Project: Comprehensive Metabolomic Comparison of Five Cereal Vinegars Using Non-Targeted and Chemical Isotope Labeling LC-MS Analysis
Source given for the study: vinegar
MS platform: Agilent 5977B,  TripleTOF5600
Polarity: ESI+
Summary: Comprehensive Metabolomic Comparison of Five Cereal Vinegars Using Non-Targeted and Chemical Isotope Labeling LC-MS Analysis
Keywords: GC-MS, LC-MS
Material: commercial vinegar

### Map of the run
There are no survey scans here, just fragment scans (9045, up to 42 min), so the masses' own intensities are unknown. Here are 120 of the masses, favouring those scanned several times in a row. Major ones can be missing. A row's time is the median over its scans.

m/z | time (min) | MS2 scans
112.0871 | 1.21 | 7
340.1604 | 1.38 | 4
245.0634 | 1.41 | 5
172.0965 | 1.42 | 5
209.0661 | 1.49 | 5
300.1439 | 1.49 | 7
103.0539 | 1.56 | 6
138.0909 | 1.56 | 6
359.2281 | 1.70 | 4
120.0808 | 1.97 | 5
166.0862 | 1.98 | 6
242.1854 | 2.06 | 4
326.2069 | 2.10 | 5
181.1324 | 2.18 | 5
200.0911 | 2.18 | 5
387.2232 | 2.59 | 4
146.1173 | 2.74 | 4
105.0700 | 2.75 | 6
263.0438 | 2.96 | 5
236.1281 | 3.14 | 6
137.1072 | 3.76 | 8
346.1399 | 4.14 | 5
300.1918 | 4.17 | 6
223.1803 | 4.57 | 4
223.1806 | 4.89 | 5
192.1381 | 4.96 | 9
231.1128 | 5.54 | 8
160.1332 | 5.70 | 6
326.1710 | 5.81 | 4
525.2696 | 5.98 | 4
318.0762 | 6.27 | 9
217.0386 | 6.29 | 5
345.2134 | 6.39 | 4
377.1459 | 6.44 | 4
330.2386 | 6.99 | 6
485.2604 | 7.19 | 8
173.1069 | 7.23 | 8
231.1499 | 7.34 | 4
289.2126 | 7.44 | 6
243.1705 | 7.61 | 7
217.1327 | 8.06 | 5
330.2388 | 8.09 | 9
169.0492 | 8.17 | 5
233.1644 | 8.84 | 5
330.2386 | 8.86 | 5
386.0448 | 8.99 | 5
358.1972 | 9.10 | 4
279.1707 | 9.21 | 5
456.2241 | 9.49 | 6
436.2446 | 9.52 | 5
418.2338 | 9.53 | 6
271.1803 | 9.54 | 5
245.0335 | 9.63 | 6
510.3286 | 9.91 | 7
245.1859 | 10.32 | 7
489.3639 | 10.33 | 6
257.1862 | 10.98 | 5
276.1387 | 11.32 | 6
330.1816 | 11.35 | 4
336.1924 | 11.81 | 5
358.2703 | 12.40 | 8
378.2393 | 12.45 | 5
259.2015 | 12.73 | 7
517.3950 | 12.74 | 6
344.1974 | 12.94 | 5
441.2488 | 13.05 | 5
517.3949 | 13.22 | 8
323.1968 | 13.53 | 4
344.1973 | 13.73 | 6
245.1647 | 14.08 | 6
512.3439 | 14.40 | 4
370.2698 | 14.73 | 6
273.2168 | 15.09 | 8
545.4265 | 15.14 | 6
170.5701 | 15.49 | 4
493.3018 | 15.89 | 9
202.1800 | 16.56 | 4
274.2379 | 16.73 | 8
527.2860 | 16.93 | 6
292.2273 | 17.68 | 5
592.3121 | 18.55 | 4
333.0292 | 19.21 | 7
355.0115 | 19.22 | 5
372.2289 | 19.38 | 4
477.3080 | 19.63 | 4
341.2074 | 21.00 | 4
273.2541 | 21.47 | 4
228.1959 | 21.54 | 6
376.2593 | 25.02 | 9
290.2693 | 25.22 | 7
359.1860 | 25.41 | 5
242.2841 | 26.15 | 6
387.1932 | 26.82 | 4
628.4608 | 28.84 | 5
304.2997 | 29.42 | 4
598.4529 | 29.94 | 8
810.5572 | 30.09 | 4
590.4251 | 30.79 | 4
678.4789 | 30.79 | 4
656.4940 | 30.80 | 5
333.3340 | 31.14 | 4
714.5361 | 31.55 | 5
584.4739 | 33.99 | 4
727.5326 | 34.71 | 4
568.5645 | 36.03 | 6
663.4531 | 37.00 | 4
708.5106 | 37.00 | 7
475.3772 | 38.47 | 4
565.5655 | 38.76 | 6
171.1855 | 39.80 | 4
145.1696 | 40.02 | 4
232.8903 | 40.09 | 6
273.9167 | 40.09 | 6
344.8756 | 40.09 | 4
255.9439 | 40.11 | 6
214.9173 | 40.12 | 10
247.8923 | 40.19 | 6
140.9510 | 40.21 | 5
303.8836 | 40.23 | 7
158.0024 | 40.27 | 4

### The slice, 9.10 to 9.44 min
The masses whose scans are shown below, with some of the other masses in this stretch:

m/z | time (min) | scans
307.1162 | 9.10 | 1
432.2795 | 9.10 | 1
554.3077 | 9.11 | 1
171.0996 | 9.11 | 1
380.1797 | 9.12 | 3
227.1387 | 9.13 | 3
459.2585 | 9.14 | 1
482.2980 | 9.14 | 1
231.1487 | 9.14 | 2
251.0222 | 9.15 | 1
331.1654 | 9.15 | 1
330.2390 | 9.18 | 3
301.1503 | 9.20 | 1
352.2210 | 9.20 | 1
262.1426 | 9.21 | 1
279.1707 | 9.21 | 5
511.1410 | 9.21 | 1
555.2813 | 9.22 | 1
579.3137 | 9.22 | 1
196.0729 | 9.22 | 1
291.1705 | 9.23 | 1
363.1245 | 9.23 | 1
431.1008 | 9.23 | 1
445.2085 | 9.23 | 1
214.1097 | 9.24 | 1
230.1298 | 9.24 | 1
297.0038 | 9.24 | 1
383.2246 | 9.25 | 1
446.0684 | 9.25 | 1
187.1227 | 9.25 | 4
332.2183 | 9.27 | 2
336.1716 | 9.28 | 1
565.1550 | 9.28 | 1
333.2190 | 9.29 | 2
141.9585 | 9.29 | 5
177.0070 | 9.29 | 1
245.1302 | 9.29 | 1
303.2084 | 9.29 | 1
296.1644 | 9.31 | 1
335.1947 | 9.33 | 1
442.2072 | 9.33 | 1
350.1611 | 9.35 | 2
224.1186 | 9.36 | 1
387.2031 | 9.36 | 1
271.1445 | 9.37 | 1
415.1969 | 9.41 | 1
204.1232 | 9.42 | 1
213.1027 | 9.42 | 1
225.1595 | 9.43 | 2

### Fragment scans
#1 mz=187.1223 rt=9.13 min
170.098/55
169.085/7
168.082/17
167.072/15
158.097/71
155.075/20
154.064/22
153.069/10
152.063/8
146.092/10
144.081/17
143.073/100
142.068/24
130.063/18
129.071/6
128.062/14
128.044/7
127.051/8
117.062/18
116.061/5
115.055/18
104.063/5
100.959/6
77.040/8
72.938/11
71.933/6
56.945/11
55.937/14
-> The ion is C12H15N2+. Another ion of the same compound would help confirm this.

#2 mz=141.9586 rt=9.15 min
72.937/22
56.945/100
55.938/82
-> Reads as inorganic or metal-containing ion. Confidence 0.80.

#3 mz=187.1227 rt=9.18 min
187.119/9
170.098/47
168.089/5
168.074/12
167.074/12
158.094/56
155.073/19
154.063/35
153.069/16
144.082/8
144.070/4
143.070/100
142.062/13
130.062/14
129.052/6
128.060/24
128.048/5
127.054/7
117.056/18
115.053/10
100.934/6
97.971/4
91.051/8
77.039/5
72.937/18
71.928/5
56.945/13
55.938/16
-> The ion is C12H15N2+. Another ion of the same compound would help confirm this. Some main peaks are unassigned, so the spectrum may be mixed.

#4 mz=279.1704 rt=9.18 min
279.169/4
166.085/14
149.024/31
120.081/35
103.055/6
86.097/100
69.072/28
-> Ion C15H23N2O3+, likely [M+H]+ of C15H22N2O3; structure open. Confidence 0.98. Likely class: Carboxylic acids and derivatives.
Ranked candidates for C15H22N2O3 [M+H]+:
H-Ile-Phe, CCC(C)C(N)C(=O)NC(Cc1ccccc1)C(=O)O: 17%
H-Leu-Phe-OH, CC(C)CC(N)C(=O)NC(Cc1ccccc1)C(=O)O: 6%
something else: 77%
Assigned peaks:
86.097 = C5H12N+
103.055 = C8H7+
120.081 = C8H10N+
149.024 = C8H5O3+
279.169 = precursor

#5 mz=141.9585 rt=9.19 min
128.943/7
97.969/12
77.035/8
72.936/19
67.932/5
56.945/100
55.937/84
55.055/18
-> Reads as inorganic or metal-containing ion. Confidence 0.80.

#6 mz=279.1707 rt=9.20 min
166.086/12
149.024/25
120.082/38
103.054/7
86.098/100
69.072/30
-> Tentative composition C15H23N2O3+. Another ion of the same compound would help confirm this. Some main peaks are unassigned, so the spectrum may be mixed.

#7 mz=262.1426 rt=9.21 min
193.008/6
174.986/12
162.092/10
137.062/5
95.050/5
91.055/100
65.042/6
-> Ion C15H20NO3+, likely [M+H]+ of C15H19NO3; structure open. Confidence 0.81.
Assigned peaks:
91.055 = C7H7+
95.050 = C6H7O+
162.092 = C10H12NO+

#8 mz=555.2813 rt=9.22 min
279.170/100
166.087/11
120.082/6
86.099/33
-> Tentative composition C29H39N4O7+. Confidence 0.52.
Assigned peaks:
120.082 = C8H10N+
166.087 = C9H12NO2+
279.170 = C15H23N2O3+

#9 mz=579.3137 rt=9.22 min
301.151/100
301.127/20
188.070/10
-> Appears at about the same time as scan 4, and the two masses fit one molecule, C15H22N2O3, as [M+H]+ there and [2M+Na]+ here. So this ion is probably C30H44N4NaO6+.
Assigned peaks:
188.070 = C11H10NO2+
301.127 = C13H18N4NaO3+

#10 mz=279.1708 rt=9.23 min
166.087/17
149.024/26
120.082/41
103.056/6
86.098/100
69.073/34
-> Tentative composition C15H23N2O3+. Another ion of the same compound would help confirm this. Some main peaks are unassigned, so the spectrum may be mixed.

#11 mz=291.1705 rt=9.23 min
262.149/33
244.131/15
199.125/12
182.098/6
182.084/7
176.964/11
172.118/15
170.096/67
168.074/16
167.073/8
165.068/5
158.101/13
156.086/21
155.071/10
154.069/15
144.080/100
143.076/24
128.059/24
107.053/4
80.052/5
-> Ion C16H23N2O3+, likely [M+H]+ of C16H22N2O3; structure open. Confidence 0.88. Likely class: Indoles and derivatives.
Assigned peaks:
144.080 = C10H10N+
155.071 = C8H11O3+
170.096 = C12H12N+
199.125 = C13H15N2+

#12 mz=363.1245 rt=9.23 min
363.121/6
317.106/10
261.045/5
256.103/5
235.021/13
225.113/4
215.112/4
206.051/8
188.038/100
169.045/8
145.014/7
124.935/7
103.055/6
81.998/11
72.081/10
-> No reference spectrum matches. No confident formula. By mass alone: 103.055 C8H7+, 72.081 C4H10N+.

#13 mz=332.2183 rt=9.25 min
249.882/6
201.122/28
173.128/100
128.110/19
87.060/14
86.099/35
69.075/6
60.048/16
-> Tentative composition C15H30N3O5+. The call may need more than this one scan. Confidence 0.80.
Assigned peaks:
173.128 = C8H17N2O2+
201.122 = C9H17N2O3+

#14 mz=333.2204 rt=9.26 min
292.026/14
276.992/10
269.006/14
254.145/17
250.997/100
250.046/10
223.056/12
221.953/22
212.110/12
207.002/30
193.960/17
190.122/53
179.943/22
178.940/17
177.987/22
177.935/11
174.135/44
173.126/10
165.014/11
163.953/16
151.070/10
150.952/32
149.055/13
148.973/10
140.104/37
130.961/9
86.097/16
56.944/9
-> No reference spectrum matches. No confident formula. By mass alone: 86.097 C5H12N+. Commonly read as 86.097 (leucine or isoleucine immonium), though other structures fit.

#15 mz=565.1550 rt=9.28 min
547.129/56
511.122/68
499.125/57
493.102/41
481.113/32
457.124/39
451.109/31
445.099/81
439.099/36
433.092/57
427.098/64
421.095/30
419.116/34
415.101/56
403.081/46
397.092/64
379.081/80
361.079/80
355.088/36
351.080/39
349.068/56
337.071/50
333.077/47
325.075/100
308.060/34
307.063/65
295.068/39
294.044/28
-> [M+H]+ of C26H28O14: Isoschaftoside, O=c1cc(-c2ccc(O)cc2)oc2c(C3OC(CO)C(O)C(O)C3O)c(O)c(C3OCC(O)C(O)C3O)c(O)c12, or an isomer much like it. Confidence 0.94.
Assigned peaks:
295.068 = C10H15O10+
307.063 = C18H11O5+
325.075 = C11H17O11+
337.071 = C19H13O6+
355.088 = C12H19O12+
361.079 = C14H17O11+
397.092 = C21H17O8+
403.081 = C23H15O7+
415.101 = C21H19O9+
419.116 = C24H19O7+
421.095 = C23H17O8+
433.092 = C24H17O8+
445.099 = C18H21O13+
451.109 = C17H23O14+
481.113 = C25H21O10+
493.102 = C22H21O13+
499.125 = C25H23O11+
511.122 = C26H23O11+

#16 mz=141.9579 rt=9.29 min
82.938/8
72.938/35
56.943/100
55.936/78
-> Reads as inorganic or metal-containing ion. Confidence 0.80.

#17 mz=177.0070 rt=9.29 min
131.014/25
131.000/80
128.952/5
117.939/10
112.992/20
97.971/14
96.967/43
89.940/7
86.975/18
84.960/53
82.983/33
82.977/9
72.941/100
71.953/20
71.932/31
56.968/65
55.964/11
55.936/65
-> Reads as inorganic or metal-containing ion. Confidence 0.80.

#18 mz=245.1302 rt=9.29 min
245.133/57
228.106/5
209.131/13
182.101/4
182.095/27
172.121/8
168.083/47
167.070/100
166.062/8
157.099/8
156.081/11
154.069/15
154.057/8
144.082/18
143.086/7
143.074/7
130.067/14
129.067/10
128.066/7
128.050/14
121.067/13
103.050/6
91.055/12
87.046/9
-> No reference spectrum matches. No confident formula. By mass alone: 156.081 C11H10N+, 144.082 C10H10N+, 143.086 C11H11+, 128.050 C9H6N+, 103.050 C3H7N2O2+, 91.055 C7H7+.

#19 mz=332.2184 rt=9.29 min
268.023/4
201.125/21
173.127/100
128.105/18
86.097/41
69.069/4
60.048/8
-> Tentative composition C15H30N3O5+. The call may need more than this one scan. Some main peaks are unassigned, so the spectrum may be mixed.

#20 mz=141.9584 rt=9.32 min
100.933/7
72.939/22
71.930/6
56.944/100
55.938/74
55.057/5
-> Reads as inorganic or metal-containing ion. Confidence 0.80.

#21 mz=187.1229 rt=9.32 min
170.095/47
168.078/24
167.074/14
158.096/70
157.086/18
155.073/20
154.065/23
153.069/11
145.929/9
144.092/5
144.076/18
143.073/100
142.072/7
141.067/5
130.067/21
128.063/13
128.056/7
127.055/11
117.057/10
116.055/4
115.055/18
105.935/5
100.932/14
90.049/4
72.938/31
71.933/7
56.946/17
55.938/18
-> Ion C12H15N2+, likely [M+H]+ of C12H14N2; structure open.

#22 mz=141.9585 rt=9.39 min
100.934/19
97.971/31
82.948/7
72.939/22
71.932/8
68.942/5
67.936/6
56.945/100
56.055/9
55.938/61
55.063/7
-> Reads as inorganic or metal-containing ion. Confidence 0.80.

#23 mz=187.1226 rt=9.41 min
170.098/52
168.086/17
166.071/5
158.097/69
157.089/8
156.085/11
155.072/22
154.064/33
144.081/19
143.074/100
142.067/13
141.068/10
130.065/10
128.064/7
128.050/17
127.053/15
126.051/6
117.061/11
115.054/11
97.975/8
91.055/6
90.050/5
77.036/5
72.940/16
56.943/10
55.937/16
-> Ion C12H15N2+, likely [M+H]+ of C12H14N2; structure open. Confidence 0.95.
Ranked candidates for C12H14N2 [M+H]+:
Tetrahydroharman, CC1NCCc2c1[nH]c1ccccc21: 36%
1-methyl-2,3,4,5-tetrahydro-1H-pyrido[4,3-b]indole, CC1NCCc2[nH]c3ccccc3c21: 6%
something else: 58%
Assigned peaks:
91.055 = C7H7+
115.054 = C9H7+
127.053 = C10H7+
128.050 = C9H6N+
130.065 = C9H8N+
143.074 = C10H9N+•
144.081 = C10H10N+
158.097 = C11H12N+

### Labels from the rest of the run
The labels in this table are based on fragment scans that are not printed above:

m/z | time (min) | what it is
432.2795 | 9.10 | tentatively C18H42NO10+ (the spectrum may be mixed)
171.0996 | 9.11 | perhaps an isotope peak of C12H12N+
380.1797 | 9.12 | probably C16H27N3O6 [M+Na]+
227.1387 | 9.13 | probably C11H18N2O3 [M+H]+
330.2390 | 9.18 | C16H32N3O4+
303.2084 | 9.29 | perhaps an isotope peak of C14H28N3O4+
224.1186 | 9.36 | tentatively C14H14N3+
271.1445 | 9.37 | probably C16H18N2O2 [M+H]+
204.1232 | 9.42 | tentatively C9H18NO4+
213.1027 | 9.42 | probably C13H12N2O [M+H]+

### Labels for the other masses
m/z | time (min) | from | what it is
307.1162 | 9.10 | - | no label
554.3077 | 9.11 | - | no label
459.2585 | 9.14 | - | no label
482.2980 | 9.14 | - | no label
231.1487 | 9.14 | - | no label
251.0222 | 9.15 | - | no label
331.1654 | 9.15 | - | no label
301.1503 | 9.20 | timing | probably [M+Na]+ of the molecule that gives 279.1707 (C15H22N2O3)
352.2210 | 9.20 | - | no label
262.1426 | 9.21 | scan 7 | probably C15H19NO3 [M+H]+
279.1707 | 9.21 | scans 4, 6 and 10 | probably C15H22N2O3 [M+H]+
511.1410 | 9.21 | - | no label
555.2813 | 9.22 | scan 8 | tentatively C29H39N4O7+
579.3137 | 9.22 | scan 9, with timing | probably [2M+Na]+ of the molecule that gives 279.1707 (C15H22N2O3)
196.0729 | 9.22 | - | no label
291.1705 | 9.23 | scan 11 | probably C16H22N2O3 [M+H]+
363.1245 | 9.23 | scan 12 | no label
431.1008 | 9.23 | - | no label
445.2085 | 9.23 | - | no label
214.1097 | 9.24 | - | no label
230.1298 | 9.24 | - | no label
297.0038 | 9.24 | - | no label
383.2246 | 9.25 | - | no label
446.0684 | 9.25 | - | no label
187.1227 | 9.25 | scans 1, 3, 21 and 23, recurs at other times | probably C12H14N2 [M+H]+ (perhaps background, or a peak's tail)
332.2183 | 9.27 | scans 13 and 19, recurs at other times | tentatively C15H30N3O5+ (perhaps background, or a peak's tail)
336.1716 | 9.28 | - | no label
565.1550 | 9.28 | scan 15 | Isoschaftoside or an isomer, C26H28O14 [M+H]+
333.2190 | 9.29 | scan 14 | no label
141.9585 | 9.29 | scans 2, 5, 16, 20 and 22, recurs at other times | probably an inorganic or metal-containing ion (perhaps background, or a peak's tail)
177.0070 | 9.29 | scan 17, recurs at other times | probably an inorganic or metal-containing ion (perhaps background, or a peak's tail)
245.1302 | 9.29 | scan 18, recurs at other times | no label (perhaps background, or a peak's tail)
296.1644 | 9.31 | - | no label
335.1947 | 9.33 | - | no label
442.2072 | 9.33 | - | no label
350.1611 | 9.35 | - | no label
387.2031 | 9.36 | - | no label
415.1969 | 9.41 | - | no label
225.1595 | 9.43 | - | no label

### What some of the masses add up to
- At 9.21 min, 3 masses probably come from one molecule, C15H22N2O3: 279.1707 [M+H]+, 301.1503 [M+Na]+ and 579.3137 [2M+Na]+.